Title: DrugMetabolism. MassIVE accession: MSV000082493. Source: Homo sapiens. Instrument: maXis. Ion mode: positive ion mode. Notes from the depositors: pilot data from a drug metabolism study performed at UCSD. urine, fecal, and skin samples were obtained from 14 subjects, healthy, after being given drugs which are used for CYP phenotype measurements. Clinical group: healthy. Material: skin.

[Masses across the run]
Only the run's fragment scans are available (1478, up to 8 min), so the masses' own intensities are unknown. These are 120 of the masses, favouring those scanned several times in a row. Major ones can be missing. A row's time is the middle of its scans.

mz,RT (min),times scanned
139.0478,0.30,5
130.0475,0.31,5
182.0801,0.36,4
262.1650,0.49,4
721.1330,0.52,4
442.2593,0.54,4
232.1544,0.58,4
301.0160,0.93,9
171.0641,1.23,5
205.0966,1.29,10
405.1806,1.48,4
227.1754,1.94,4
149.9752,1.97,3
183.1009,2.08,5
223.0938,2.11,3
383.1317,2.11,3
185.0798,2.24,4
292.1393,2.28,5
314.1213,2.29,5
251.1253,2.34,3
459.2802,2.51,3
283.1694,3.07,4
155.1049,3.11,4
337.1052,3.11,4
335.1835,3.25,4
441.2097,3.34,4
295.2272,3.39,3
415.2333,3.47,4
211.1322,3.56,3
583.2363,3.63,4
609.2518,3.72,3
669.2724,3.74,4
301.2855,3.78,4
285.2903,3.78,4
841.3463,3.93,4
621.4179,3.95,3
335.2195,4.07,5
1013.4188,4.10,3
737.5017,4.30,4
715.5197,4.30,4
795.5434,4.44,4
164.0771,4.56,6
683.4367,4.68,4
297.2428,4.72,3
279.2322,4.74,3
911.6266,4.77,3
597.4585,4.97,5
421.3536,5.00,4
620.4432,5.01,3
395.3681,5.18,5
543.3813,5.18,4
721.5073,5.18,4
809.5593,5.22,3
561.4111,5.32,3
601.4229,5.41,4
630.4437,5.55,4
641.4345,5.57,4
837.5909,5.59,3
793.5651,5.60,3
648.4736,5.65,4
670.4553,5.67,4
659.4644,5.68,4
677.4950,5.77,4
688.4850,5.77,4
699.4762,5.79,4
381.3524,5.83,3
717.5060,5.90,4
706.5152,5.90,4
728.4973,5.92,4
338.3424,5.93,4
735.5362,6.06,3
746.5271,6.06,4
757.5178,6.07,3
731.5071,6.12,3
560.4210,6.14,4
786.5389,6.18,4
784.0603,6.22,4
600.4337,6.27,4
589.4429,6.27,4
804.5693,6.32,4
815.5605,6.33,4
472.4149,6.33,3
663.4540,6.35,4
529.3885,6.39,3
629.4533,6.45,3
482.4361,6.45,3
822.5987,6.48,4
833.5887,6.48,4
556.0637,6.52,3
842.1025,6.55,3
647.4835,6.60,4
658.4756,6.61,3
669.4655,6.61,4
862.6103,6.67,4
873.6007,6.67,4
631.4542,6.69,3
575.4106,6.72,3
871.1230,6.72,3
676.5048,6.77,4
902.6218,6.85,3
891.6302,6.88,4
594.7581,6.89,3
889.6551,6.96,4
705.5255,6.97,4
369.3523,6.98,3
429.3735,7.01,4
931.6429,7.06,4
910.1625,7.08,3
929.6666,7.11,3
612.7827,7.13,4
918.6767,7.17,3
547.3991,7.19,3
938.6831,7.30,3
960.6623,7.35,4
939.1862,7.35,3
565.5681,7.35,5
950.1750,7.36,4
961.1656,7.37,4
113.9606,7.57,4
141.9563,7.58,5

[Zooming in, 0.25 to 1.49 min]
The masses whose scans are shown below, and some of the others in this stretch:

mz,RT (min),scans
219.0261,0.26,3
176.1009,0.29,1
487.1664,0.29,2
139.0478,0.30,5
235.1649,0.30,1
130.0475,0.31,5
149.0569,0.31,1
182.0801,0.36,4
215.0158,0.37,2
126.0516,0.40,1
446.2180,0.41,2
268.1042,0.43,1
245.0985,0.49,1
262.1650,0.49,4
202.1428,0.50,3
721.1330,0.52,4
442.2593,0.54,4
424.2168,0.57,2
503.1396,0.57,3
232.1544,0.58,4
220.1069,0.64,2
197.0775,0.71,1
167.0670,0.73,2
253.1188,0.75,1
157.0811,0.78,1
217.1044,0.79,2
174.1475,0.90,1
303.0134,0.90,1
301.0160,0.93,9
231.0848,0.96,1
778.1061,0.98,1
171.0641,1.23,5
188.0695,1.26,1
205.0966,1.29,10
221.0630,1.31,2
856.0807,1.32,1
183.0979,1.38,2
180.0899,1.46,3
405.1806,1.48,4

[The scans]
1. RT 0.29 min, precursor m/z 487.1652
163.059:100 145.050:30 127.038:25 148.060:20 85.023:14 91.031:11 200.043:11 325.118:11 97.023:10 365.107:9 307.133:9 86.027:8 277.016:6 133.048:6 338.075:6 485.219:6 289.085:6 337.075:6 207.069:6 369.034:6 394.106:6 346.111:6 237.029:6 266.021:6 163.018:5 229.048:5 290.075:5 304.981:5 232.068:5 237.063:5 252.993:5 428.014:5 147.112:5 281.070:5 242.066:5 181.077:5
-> Composition C18H31O15+; not identified further. Likely class: Organooxygen compounds.
Peak assignments: 127.038: C6H7O3+ | 133.048: C5H9O4+ | 145.050: C6H9O4+ | 163.059: C6H11O5+ | 229.048: C13H9O4+ | 337.075: C12H17O11+ | 365.107: C14H21O11+

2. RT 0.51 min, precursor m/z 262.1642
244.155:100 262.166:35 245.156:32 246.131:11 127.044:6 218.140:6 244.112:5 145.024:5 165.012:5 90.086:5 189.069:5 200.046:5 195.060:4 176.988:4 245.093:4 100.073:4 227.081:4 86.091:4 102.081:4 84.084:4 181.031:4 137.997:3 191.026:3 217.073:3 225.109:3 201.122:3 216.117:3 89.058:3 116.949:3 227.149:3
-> Tentatively the lipid CAR 5:0;O (C12H23NO5, [M+H]+). This scan alone may not settle the call.
Peak assignments: 218.140: C10H20NO4+ (loss of C2H4O) | 244.155: C12H22NO4+ (loss of H2O) | 246.131: C11H20NO5+ (loss of CH4) | 262.166: precursor

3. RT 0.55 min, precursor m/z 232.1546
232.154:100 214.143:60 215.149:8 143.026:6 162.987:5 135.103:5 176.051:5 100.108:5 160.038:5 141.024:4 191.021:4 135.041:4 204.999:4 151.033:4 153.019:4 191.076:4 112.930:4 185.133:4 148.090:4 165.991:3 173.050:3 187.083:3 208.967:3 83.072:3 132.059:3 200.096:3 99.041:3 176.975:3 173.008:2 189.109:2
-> Ion formula probably C11H22NO4+.
Peak assignments: 214.143: C11H20NO3+ (loss of H2O) | 232.154: precursor

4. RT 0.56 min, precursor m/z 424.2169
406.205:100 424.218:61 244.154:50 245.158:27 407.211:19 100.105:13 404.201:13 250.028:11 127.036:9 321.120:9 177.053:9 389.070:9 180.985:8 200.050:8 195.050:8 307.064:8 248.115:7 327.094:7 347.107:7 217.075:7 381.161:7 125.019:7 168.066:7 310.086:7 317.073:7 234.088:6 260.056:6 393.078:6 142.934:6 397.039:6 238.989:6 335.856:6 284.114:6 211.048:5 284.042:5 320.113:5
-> Losses from the precursor: H2O to 406.205, C6H12O6 to 244.154. No confident formula. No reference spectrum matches.

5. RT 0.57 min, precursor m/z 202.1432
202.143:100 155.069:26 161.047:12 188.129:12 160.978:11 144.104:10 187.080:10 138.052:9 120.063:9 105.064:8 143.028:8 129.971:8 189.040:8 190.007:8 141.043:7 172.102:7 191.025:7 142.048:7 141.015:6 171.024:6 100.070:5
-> Ion formula probably C10H20NO3+. This scan alone may not settle the call.

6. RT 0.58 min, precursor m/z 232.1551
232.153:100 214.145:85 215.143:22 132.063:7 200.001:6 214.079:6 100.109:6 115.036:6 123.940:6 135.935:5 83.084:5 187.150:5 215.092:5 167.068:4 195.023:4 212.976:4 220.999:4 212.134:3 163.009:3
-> Ion formula probably C11H22NO4+. This scan alone may not settle the call.
Peak assignments: 83.084: C6H11+ | 214.145: C11H20NO3+ (loss of H2O) | 232.153: precursor

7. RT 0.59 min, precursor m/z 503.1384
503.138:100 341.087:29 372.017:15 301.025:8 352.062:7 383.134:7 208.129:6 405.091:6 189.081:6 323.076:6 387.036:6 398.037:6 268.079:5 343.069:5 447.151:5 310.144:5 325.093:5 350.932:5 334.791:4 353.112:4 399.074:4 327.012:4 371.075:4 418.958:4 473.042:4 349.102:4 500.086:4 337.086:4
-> Losses from the precursor: C6H10O5 to 341.087, C6H12O6 to 323.076. No confident formula. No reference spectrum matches.

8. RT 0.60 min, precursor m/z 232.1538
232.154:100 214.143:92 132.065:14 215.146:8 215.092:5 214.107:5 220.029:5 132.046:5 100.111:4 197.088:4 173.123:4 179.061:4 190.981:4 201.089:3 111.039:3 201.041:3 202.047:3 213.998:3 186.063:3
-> Ion formula probably C11H22NO4+.
Peak assignments: 100.111: C6H14N+ | 132.065: C5H10NO3+ | 214.143: C11H20NO3+ (loss of H2O) | 232.154: precursor

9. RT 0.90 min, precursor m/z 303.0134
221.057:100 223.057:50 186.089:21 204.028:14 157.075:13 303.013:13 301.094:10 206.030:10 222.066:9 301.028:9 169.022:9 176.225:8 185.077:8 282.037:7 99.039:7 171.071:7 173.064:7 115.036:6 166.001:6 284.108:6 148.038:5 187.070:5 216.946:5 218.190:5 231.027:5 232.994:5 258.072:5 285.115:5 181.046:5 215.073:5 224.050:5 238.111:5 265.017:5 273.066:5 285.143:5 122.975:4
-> Losses from the precursor: SO3 to 223.057. Low-mass fragments fit 169.022 C6H5N2O4+. No confident formula. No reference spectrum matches.

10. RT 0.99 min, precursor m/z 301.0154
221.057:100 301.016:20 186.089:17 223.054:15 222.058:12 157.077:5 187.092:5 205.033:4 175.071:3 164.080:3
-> Losses from the precursor: SO3 to 221.057. Ranked ion formulas (unconfirmed): C10H10ClN4O3S+ 0.12. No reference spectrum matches.

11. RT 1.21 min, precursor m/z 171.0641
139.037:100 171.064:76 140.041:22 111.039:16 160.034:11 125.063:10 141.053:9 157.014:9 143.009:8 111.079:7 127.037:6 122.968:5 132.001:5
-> Composition C8H11O4+; not identified further. This scan alone may not settle the call. Some main peaks are unassigned, so the spectrum may be mixed.

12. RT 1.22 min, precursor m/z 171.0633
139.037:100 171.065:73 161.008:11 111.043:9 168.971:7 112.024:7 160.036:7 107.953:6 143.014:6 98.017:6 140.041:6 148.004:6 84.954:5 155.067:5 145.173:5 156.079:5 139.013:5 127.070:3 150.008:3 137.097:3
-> Likely formula C8H10O4 ([M+H]+, ion C8H11O4+). This scan alone may not settle the call.
Peak assignments: 111.043: C6H7O2+ (loss of C2H4O2) | 139.037: C7H7O3+ (loss of CH4O) | 171.065: precursor

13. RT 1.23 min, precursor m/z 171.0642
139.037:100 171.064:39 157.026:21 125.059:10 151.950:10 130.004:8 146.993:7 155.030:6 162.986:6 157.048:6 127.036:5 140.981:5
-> Ion formula probably C8H11O4+.
Peak assignments: 125.059: C7H9O2+ (loss of CH2O2) | 139.037: C7H7O3+ (loss of CH4O) | 157.048: C7H9O4+ (loss of CH2) | 171.064: precursor

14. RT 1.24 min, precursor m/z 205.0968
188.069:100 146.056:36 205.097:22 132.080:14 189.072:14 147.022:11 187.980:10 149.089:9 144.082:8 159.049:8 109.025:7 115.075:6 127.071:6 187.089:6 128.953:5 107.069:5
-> Likely formula C11H12N2O2 ([M+H]+, ion C11H13N2O2+). This scan alone may not settle the call.
Peak assignments: 132.080: C9H10N+ (loss of C2H3NO2) | 188.069: C11H10NO2+ (loss of NH3) | 205.097: precursor
Candidates for C11H12N2O2 [M+H]+, with the chance of each: Tryptophan, NC(Cc1c[nH]c2ccccc12)C(=O)O (37%) | 2-(1H-indol-3-ylmethylamino)acetic acid, O=C(O)CNCc1c[nH]c2ccccc12 (18%) | something else (45%)

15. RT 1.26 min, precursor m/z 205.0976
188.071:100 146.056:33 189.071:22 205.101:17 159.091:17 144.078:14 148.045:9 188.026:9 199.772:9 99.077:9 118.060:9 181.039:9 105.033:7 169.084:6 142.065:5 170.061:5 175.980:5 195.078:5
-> Likely Tryptophan, NC(Cc1c[nH]c2ccccc12)C(=O)O (C11H12N2O2, [M+H]+). Likely class: Indoles and derivatives. This scan alone may not settle the call.
Peak assignments: 105.033: C7H5O+ | 142.065: C10H8N+ (loss of CH5NO2) | 159.091: C10H11N2+ tryptophan immonium | 170.061: C11H8NO+ (loss of H2O + NH3) | 188.071: C11H10NO2+ (loss of NH3)
Candidates for C11H12N2O2 [M+H]+, with the chance of each: Tryptophan, NC(Cc1c[nH]c2ccccc12)C(=O)O (87%) | something else (13%)

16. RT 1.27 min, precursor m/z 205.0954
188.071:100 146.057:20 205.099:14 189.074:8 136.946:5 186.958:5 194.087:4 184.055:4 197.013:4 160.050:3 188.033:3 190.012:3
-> Tentatively Tryptophan, NC(Cc1c[nH]c2ccccc12)C(=O)O or a related isomer (C11H12N2O2, [M+H]+). This scan alone may not settle the call.
Peak assignments: 188.071: C11H10NO2+ (loss of NH3)
Candidates for C11H12N2O2 [M+H]+, with the chance of each: Tryptophan, NC(Cc1c[nH]c2ccccc12)C(=O)O (41%) | 2-(1H-indol-3-ylmethylamino)acetic acid, O=C(O)CNCc1c[nH]c2ccccc12 (9%) | something else (50%)

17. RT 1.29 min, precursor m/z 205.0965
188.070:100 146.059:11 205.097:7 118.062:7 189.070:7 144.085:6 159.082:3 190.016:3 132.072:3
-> Likely Tryptophan, NC(Cc1c[nH]c2ccccc12)C(=O)O (C11H12N2O2, [M+H]+). Likely class: Indoles and derivatives. This scan alone may not settle the call.
Peak assignments: 146.059: C9H8NO+ (loss of C2H5NO) | 188.070: C11H10NO2+ (loss of NH3) | 205.097: precursor
Candidates for C11H12N2O2 [M+H]+, with the chance of each: Tryptophan, NC(Cc1c[nH]c2ccccc12)C(=O)O (72%) | something else (28%)

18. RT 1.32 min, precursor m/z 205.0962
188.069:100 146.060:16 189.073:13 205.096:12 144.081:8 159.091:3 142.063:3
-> Likely Tryptophan, NC(Cc1c[nH]c2ccccc12)C(=O)O (C11H12N2O2, [M+H]+). Likely class: Indoles and derivatives.
Peak assignments: 144.081: C10H10N+ (loss of CH3NO2) | 146.060: C9H8NO+ (loss of C2H5NO) | 188.069: C11H10NO2+ (loss of NH3) | 205.096: precursor
Candidates for C11H12N2O2 [M+H]+, with the chance of each: Tryptophan, NC(Cc1c[nH]c2ccccc12)C(=O)O (82%) | something else (18%)

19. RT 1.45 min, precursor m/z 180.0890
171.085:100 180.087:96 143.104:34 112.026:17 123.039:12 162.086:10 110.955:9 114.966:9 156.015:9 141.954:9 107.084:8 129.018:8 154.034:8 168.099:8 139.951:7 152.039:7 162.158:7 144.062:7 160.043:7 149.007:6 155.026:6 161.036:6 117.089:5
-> Losses from the precursor: C5H8 to 112.026. No confident formula. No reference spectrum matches.

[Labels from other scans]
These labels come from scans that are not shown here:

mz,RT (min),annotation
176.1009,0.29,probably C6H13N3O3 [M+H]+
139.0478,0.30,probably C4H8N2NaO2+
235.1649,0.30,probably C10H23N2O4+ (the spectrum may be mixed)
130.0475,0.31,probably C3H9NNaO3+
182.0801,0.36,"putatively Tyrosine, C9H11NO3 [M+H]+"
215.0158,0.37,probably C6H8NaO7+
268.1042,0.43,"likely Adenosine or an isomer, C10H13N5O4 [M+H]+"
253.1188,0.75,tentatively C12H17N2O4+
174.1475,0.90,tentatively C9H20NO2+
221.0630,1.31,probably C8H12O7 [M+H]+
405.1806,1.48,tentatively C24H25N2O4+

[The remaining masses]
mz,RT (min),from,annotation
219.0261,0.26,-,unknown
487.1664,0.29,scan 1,C18H31O15+
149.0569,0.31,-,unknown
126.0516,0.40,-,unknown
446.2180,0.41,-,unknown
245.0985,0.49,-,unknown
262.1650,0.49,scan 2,"tentatively CAR 5:0;O, C12H23NO5 [M+H]+"
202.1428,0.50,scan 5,tentatively C10H20NO3+
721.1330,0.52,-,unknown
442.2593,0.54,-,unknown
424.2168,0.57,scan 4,unknown
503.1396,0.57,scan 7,unknown
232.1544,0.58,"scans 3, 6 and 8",tentatively C11H22NO4+
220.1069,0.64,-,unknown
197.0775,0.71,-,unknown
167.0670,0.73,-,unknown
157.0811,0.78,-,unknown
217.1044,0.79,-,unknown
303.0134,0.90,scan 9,unknown
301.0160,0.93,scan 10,unknown
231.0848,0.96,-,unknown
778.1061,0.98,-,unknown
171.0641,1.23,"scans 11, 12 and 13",probably C8H10O4 [M+H]+
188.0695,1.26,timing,probably [M+H-NH3]+ of the molecule that gives 205.0966 (likely Tryptophan)
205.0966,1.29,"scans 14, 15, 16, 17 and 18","likely Tryptophan, C11H12N2O2 [M+H]+"
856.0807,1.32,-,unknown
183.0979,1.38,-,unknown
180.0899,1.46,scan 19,unknown

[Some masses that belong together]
- At 1.29 min, 2 masses probably come from one molecule, likely Tryptophan (C11H12N2O2): 205.0966 [M+H]+ and 188.0695 [M+H-NH3]+.